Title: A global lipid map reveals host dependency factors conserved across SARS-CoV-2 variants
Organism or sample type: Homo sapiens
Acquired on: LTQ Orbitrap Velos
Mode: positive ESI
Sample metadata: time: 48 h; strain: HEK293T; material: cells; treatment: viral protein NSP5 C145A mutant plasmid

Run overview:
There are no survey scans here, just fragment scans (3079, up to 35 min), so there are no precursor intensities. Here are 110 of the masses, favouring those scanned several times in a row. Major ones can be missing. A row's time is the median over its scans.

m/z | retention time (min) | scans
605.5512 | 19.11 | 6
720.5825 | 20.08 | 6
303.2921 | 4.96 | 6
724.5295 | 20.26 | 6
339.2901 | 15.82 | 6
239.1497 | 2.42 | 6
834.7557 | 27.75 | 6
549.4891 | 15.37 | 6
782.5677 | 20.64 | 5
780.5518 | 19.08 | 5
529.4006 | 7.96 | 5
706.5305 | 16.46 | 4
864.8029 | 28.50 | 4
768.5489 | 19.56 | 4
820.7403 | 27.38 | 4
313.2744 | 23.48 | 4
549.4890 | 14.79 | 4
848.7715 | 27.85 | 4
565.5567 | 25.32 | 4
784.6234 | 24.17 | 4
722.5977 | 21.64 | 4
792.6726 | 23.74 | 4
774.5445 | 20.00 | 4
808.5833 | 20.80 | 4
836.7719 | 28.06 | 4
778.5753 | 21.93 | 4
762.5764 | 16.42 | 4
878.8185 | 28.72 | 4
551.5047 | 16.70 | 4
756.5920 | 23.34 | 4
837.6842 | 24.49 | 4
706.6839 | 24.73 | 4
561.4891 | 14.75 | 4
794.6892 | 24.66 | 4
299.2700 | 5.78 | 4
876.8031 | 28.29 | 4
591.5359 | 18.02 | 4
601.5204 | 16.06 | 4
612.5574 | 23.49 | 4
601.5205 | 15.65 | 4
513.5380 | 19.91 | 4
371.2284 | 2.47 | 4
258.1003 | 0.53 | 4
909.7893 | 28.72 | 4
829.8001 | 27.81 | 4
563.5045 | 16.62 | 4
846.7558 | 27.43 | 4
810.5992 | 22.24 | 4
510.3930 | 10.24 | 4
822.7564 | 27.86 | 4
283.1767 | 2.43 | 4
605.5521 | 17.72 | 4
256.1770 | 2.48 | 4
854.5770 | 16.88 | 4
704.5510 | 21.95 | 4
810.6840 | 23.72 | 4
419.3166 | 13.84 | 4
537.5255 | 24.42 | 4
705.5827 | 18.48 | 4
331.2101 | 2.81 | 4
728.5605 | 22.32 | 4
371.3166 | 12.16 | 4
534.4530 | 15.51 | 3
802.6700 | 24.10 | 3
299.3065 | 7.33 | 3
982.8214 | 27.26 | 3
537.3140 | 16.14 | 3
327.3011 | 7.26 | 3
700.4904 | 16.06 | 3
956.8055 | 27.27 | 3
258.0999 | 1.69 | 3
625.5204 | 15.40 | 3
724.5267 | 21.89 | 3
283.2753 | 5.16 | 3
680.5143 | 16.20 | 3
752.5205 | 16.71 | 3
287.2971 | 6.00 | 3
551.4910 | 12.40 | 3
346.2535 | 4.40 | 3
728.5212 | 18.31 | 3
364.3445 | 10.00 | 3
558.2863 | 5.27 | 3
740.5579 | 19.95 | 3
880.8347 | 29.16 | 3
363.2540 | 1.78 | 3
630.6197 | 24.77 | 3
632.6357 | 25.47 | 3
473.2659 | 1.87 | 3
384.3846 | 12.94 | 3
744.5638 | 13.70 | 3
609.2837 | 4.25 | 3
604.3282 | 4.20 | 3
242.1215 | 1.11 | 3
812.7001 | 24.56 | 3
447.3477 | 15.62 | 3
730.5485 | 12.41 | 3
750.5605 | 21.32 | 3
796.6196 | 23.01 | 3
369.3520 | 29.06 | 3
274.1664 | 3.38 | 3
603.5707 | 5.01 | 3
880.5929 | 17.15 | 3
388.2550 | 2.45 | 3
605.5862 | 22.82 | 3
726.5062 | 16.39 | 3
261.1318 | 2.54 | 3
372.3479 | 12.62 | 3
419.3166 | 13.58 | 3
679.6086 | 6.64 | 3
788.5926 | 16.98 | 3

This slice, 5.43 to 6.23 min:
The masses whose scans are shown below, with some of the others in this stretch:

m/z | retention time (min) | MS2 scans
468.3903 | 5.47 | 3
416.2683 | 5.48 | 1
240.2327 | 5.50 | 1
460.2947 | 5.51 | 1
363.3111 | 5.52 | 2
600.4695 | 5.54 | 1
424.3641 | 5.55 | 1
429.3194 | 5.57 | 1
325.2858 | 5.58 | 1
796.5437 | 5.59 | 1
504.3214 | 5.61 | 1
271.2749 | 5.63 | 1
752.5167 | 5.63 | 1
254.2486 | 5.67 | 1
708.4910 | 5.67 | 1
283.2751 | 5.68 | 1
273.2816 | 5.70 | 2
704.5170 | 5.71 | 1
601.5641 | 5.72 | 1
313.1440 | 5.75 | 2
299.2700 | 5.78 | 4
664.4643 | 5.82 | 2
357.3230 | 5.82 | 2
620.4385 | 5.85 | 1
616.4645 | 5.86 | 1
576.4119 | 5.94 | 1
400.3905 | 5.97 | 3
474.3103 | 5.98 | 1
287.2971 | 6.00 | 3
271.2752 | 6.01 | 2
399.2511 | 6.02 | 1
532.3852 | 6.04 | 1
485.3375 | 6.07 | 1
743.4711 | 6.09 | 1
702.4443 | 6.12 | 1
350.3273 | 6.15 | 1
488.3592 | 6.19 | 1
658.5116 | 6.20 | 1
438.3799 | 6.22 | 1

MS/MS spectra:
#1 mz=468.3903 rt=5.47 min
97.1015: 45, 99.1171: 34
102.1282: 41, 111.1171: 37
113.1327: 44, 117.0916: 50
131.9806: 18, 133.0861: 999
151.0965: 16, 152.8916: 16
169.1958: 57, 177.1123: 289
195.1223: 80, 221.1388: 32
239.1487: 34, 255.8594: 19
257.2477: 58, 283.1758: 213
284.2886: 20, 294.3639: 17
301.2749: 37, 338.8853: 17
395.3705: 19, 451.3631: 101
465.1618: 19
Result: Tentatively Hexaethylene glycol monododecyl ether, CCCCCCCCCCCCOCCOCCOCCOCCOCCOCCO or a related isomer (C24H50O7, [M+NH4]+).
Possible structures for C24H50O7 [M+NH4]+ (probability): Hexaethylene glycol monododecyl ether, CCCCCCCCCCCCOCCOCCOCCOCCOCCOCCO 0.34; none of these 0.66
Peak formulas, by exact mass: m/z 97.1015 C7H13+; m/z 113.1327 C8H17+; m/z 117.0916 C6H13O2+; m/z 169.1958 C12H25+; m/z 195.1223 C8H19O5+; m/z 257.2477 C16H33O2+; m/z 283.1758 C12H27O7+; m/z 451.3631 C24H51O7+ loss of NH3

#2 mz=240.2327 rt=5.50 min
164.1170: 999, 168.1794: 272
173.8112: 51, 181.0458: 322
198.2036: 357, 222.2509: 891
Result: Best ion formula, uncertain: C15H30NO+. Some main peaks are unassigned, so the spectrum may be mixed.

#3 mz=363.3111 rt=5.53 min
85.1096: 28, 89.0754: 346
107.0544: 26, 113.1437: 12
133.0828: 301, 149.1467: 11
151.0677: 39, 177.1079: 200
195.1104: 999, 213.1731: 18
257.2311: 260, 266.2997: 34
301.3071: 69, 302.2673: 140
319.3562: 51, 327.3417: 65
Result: Composition C20H43O5+; not identified further. A better scan would help confirm this. Some main peaks are unassigned, so the spectrum may be mixed.

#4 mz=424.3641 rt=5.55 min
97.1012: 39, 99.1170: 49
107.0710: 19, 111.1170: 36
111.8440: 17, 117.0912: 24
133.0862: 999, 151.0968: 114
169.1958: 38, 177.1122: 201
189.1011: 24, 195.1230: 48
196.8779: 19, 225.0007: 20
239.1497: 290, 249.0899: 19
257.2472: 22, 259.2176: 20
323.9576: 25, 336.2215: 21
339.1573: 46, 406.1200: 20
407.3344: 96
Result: Likely Laureth-5, CCCCCCCCCCCCOCCOCCOCCOCCOCCO or a close isomer (C22H46O6, [M+NH4]+).
Peak formulas, by exact mass: m/z 99.1170 C7H15+; m/z 151.0968 C6H15O4+; m/z 195.1230 C8H19O5+; m/z 239.1497 C10H23O6+

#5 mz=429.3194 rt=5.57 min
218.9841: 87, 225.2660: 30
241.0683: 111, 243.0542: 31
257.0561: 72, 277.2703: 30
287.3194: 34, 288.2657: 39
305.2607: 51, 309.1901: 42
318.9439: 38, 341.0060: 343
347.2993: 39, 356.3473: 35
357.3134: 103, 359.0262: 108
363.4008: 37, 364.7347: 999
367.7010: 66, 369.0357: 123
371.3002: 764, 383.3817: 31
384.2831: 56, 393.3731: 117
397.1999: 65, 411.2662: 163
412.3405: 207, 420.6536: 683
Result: Elutes with scan 4, and together they fit one molecule, C22H46O6, as [M+NH4]+ there and [M+Na]+ here. That would make the ion C22H46NaO6+.

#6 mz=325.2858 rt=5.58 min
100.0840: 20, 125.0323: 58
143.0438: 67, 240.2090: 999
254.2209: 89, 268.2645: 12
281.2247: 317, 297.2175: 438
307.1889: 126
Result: Composition C19H37N2O2+; not identified further.

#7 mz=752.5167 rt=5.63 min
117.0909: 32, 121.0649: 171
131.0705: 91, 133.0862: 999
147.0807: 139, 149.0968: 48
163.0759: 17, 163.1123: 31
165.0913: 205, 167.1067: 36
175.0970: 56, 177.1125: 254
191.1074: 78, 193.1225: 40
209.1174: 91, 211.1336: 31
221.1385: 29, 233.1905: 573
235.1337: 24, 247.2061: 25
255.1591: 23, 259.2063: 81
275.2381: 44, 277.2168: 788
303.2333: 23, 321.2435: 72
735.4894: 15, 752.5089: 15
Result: Tentatively CC(C)(C)CC(C)(C)c1ccc(OCCOCCOCCOCCOCCOCCOCCOCCOCCOCCOCCOCCO)cc1 or a related isomer (C38H70O13, [M+NH4]+).
Possible structures for C38H70O13 [M+NH4]+ (probability): CC(C)(C)CC(C)(C)c1ccc(OCCOCCOCCOCCOCCOCCOCCOCCOCCOCCOCCOCCO)cc1 0.42; CCCCCCCCc1ccc(OCCOCCOCCOCCOCCOCCOCCOCCOCCOCCOCCOCCO)cc1 0.17; none of these 0.41
Peak formulas, by exact mass: m/z 121.0649 C8H9O+; m/z 131.0705 C6H11O3+; m/z 133.0862 C6H13O3+; m/z 147.0807 C10H11O+; m/z 149.0968 C10H13O+; m/z 165.0913 C10H13O2+; m/z 175.0970 C8H15O4+; m/z 177.1125 C8H17O4+; m/z 191.1074 C12H15O2+; m/z 209.1174 C12H17O3+; m/z 233.1905 C16H25O+; m/z 259.2063 C18H27O+; m/z 275.2381 C19H31O+; m/z 277.2168 C18H29O2+; m/z 321.2435 C20H33O3+; m/z 752.5089 C38H74NO13+ (precursor)

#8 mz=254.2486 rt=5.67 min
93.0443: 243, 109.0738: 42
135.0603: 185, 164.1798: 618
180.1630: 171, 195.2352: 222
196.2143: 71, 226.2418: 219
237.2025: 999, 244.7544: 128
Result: Best ion formula, uncertain: C16H32NO+. A better scan would help confirm this. Some main peaks are unassigned, so the spectrum may be mixed.

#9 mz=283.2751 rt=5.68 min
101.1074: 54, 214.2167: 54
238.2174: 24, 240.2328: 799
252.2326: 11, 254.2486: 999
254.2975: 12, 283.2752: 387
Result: C17H35N2O+; most likely C17H34N2O as [M+H]+. No structure assigned.
Possible structures for C17H34N2O [M+H]+ (probability): 1-(1,4-diazepan-1-yl)dodecan-1-one, CCCCCCCCCCCC(=O)N1CCCNCC1 0.10; N-methyl-N-pyrrolidin-3-yldodecanamide, CCCCCCCCCCCC(=O)N(C)C1CCNC1 0.04; none of these 0.86
Peak formulas, by exact mass: m/z 101.1074 C5H13N2+; m/z 214.2167 C13H28NO+ loss of C4H7N; m/z 240.2328 C15H30NO+ loss of C2H5N; m/z 254.2486 C16H32NO+ loss of CH3N; m/z 283.2752 C17H35N2O+ (precursor)

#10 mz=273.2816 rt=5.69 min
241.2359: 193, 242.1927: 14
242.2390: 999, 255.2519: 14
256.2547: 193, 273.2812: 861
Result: Mass differences fit NH3 to 256.2547, CH5N to 242.2390. No formula scored well. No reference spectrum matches.

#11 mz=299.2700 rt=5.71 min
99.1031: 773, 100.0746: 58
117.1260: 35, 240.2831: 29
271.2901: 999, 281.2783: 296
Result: Composition C17H35N2O2+; not identified further. A better scan would help confirm this. Some main peaks are unassigned, so the spectrum may be mixed.

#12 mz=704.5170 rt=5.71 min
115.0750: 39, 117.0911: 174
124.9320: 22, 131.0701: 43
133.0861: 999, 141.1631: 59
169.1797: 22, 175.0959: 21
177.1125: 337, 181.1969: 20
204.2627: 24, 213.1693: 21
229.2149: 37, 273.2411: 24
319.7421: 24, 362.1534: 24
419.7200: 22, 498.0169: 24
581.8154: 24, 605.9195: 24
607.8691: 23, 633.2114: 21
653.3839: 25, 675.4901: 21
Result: Tentatively CCCCCCCCCCOCCOCCOCCOCCOCCOCCOCCOCCOCCOCCOCCOCCO or a related isomer (C34H70O13, [M+NH4]+).
Peak formulas, by exact mass: m/z 117.0911 C6H13O2+; m/z 131.0701 C6H11O3+; m/z 133.0861 C6H13O3+; m/z 177.1125 C8H17O4+

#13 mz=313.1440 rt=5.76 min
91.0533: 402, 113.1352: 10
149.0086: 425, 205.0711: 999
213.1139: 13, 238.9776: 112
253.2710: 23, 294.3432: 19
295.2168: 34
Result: Composition C19H21O4+; not identified further. A better scan would help confirm this. Some main peaks are unassigned, so the spectrum may be mixed.

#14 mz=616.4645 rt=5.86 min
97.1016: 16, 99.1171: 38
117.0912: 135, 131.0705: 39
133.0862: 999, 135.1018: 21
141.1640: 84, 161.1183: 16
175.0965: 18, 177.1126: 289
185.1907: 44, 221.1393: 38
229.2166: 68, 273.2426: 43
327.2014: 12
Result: Tentatively CCCCCCCCCCOCCOCCOCCOCCOCCOCCOCCOCCOCCOCCO or a related isomer (C30H62O11, [M+NH4]+).
Peak formulas, by exact mass: m/z 117.0912 C6H13O2+; m/z 133.0862 C6H13O3+; m/z 141.1640 C10H21+; m/z 177.1126 C8H17O4+; m/z 185.1907 C12H25O+; m/z 229.2166 C14H29O2+; m/z 273.2426 C16H33O3+

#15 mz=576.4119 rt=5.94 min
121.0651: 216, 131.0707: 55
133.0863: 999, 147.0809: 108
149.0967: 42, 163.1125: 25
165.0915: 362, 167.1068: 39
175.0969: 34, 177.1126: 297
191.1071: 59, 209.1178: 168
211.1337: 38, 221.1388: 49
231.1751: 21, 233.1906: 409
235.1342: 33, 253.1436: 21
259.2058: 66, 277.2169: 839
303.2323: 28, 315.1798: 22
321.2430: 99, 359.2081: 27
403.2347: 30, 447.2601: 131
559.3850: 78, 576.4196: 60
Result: Tentatively Anapoe-X-114, CC(C)(C)CC(C)(C)c1ccc(OCCOCCOCCOCCOCCOCCOCCOCCO)cc1 (C30H54O9, [M+NH4]+). Class: Benzene and substituted derivatives.
Possible structures for C30H54O9 [M+NH4]+ (probability): Anapoe-X-114, CC(C)(C)CC(C)(C)c1ccc(OCCOCCOCCOCCOCCOCCOCCOCCO)cc1 0.61; none of these 0.39
Peak formulas, by exact mass: m/z 121.0651 C8H9O+; m/z 131.0707 C6H11O3+; m/z 133.0863 C6H13O3+; m/z 147.0809 C10H11O+; m/z 149.0967 C10H13O+; m/z 165.0915 C10H13O2+; m/z 177.1126 C8H17O4+; m/z 191.1071 C12H15O2+; m/z 209.1178 C12H17O3+; m/z 221.1388 C10H21O5+; m/z 233.1906 C16H25O+; m/z 259.2058 C18H27O+; m/z 277.2169 C18H29O2+; m/z 447.2601 C22H39O9+; m/z 559.3850 C30H55O9+ loss of NH3

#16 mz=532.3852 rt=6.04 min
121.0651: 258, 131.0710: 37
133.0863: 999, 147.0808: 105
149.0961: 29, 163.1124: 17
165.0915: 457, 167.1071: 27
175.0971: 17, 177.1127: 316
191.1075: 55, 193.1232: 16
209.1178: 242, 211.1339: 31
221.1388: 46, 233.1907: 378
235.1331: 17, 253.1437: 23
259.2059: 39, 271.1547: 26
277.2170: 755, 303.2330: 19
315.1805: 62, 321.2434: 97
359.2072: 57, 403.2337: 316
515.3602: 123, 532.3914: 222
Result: Likely CC(C)(C)CC(C)(C)c1ccc(OCCOCCOCCOCCOCCOCCOCCO)cc1 (C28H50O8, [M+NH4]+).
Possible structures for C28H50O8 [M+NH4]+ (probability): CC(C)(C)CC(C)(C)c1ccc(OCCOCCOCCOCCOCCOCCOCCO)cc1 0.74; none of these 0.26
Peak formulas, by exact mass: m/z 121.0651 C8H9O+; m/z 147.0808 C10H11O+; m/z 165.0915 C10H13O2+; m/z 191.1075 C12H15O2+; m/z 209.1178 C12H17O3+; m/z 233.1907 C16H25O+; m/z 277.2170 C18H29O2+; m/z 315.1805 C16H27O6+; m/z 359.2072 C18H31O7+; m/z 403.2337 C20H35O8+; m/z 515.3602 C28H51O8+ loss of NH3; m/z 532.3914 C28H54NO8+ (precursor)

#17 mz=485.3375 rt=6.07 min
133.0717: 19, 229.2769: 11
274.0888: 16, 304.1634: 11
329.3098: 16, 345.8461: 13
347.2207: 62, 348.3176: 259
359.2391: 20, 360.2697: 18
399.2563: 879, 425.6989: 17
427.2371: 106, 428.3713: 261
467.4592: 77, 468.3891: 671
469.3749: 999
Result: Best ion formula, uncertain: C29H45N2O4+. A better scan would help confirm this. Some main peaks are unassigned, so the spectrum may be mixed.

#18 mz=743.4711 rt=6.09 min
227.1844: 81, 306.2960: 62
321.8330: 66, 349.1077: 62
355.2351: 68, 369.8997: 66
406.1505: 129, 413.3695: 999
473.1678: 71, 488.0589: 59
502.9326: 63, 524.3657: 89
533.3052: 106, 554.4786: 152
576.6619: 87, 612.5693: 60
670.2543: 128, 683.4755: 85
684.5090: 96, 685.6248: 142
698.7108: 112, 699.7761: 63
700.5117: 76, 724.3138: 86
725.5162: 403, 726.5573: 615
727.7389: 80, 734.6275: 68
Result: Best ion formula, uncertain: C38H67N2O12+. Another ion of the same compound would help confirm this.

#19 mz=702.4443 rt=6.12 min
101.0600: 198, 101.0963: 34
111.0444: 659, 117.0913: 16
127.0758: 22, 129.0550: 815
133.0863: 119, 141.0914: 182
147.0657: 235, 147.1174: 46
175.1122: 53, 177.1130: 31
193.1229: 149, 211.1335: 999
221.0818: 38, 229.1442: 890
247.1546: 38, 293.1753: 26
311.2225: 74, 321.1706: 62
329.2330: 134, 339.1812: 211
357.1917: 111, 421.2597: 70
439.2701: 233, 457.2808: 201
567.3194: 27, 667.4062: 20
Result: C36H64NO12+; most likely C36H60O12 as [M+NH4]+. No structure assigned.
Peak formulas, by exact mass: m/z 101.0600 C5H9O2+; m/z 111.0444 C6H7O2+; m/z 129.0550 C6H9O3+; m/z 133.0863 C6H13O3+; m/z 141.0914 C8H13O2+; m/z 147.0657 C6H11O4+; m/z 147.1174 C11H15+; m/z 175.1122 C12H15O+; m/z 193.1229 C12H17O2+; m/z 211.1335 C12H19O3+; m/z 229.1442 C12H21O4+; m/z 311.2225 C18H31O4+; m/z 321.1706 C18H25O5+; m/z 329.2330 C18H33O5+; m/z 339.1812 C18H27O6+; m/z 357.1917 C18H29O7+; m/z 421.2597 C24H37O6+; m/z 439.2701 C24H39O7+; m/z 457.2808 C24H41O8+

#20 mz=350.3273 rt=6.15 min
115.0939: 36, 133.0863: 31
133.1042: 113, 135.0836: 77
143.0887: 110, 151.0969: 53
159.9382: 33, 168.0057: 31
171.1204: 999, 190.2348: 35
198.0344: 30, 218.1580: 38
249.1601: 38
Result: Best ion formula, uncertain: C19H44NO4+. Another ion of the same compound would help confirm this. Some main peaks are unassigned, so the spectrum may be mixed.

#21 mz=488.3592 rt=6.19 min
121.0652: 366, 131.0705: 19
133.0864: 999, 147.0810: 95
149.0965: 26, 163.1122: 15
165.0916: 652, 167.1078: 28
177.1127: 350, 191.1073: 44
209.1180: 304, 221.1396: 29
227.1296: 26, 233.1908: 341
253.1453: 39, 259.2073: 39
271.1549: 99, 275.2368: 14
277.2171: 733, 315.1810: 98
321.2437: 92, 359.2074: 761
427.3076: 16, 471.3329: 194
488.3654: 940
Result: Likely CC(C)(C)CC(C)(C)c1ccc(OCCOCCOCCOCCOCCOCCO)cc1 (C26H46O7, [M+NH4]+). Class: Benzene and substituted derivatives.
Possible structures for C26H46O7 [M+NH4]+ (probability): CC(C)(C)CC(C)(C)c1ccc(OCCOCCOCCOCCOCCOCCO)cc1 0.73; none of these 0.27
Peak formulas, by exact mass: m/z 121.0652 C8H9O+; m/z 147.0810 C10H11O+; m/z 165.0916 C10H13O2+; m/z 191.1073 C12H15O2+; m/z 209.1180 C12H17O3+; m/z 233.1908 C16H25O+; m/z 271.1549 C14H23O5+; m/z 315.1810 C16H27O6+; m/z 359.2074 C18H31O7+; m/z 471.3329 C26H47O7+ loss of NH3

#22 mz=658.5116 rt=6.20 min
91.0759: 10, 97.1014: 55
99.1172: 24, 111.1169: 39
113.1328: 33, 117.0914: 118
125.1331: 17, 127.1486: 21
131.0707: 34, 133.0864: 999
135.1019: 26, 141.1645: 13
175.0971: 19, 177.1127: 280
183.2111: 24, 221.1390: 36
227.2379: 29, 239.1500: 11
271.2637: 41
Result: C33H72NO11+; most likely C33H68O11 as [M+NH4]+. No structure assigned. Class: Organooxygen compounds.
Possible structures for C33H68O11 [M+NH4]+ (probability): CC(C)CCCCCCCCCCOCCOCCOCCOCCOCCOCCOCCOCCOCCOCCO 0.24; C13-Alcohol-10-ethoxylate, CCCCCCCCCCCCCOCCOCCOCCOCCOCCOCCOCCOCCOCCOCCO 0.20; none of these 0.56
Peak formulas, by exact mass: m/z 97.1014 C7H13+; m/z 117.0914 C6H13O2+; m/z 133.0864 C6H13O3+; m/z 177.1127 C8H17O4+; m/z 271.2637 C17H35O2+

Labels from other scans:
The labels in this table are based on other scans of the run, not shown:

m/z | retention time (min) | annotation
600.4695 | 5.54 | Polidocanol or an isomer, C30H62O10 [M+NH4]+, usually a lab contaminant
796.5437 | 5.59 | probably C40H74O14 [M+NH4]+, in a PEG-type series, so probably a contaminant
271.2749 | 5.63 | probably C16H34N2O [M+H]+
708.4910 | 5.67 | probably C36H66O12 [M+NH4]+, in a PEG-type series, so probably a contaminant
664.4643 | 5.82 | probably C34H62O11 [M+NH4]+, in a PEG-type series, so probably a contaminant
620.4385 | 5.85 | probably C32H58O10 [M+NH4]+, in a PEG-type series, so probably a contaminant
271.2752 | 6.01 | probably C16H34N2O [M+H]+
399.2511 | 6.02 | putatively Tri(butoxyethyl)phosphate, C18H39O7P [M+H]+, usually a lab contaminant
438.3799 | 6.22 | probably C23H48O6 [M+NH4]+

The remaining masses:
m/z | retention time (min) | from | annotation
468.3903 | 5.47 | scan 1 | tentatively Hexaethylene glycol monododecyl ether or an isomer, C24H50O7 [M+NH4]+, usually a lab contaminant
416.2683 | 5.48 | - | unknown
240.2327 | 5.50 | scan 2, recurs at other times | tentatively C15H30NO+ (the spectrum may be mixed) (perhaps background, or a peak's tail)
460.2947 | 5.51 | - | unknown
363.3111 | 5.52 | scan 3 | probably C20H43O5+ (the spectrum may be mixed)
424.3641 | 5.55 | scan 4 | likely Laureth-5 or an isomer, C22H46O6 [M+NH4]+, usually a lab contaminant
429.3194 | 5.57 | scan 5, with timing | probably [M+Na]+ of the molecule that gives 424.3641 (likely Laureth-5 or an isomer), usually a lab contaminant
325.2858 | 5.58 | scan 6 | C19H37N2O2+
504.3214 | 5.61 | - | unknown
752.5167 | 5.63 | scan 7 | tentatively CC(C)(C)CC(C)(C)c1ccc(OCCOCCOCCOCCOCCOCCOCCOCCOCCOCCOCCOCCO)cc1 or an isomer, C38H70O13 [M+NH4]+, usually a lab contaminant
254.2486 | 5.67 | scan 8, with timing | probably [M+H-NH3]+ of the molecule that gives 271.2749 (C16H34N2O)
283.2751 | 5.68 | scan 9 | probably C17H34N2O [M+H]+
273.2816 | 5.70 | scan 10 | unknown
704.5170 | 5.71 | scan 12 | tentatively CCCCCCCCCCOCCOCCOCCOCCOCCOCCOCCOCCOCCOCCOCCOCCO or an isomer, C34H70O13 [M+NH4]+, usually a lab contaminant
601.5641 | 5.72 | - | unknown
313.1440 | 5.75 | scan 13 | probably C19H21O4+ (the spectrum may be mixed)
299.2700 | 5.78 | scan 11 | probably C17H35N2O2+ (the spectrum may be mixed)
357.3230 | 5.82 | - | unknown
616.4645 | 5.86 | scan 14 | tentatively CCCCCCCCCCOCCOCCOCCOCCOCCOCCOCCOCCOCCOCCO or an isomer, C30H62O11 [M+NH4]+, usually a lab contaminant
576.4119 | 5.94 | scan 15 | tentatively Anapoe-X-114, C30H54O9 [M+NH4]+, usually a lab contaminant
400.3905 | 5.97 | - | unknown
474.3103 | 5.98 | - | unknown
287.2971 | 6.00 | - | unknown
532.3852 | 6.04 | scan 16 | likely CC(C)(C)CC(C)(C)c1ccc(OCCOCCOCCOCCOCCOCCOCCO)cc1, C28H50O8 [M+NH4]+, usually a lab contaminant
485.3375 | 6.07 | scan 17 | tentatively C29H45N2O4+ (the spectrum may be mixed)
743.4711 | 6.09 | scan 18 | tentatively C38H67N2O12+
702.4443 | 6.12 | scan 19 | probably C36H60O12 [M+NH4]+
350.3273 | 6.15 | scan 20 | tentatively C19H44NO4+ (the spectrum may be mixed)
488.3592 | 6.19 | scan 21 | likely CC(C)(C)CC(C)(C)c1ccc(OCCOCCOCCOCCOCCOCCO)cc1, C26H46O7 [M+NH4]+, usually a lab contaminant
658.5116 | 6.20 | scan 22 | probably C33H68O11 [M+NH4]+

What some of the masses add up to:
- At 5.55 min, 2 masses probably come from one molecule, likely Laureth-5 or an isomer (C22H46O6), usually a lab contaminant: 424.3641 [M+NH4]+ and 429.3194 [M+Na]+.
- At 5.63 min, 2 masses probably come from one molecule, C16H34N2O: 271.2749 [M+H]+ and 254.2486 [M+H-NH3]+.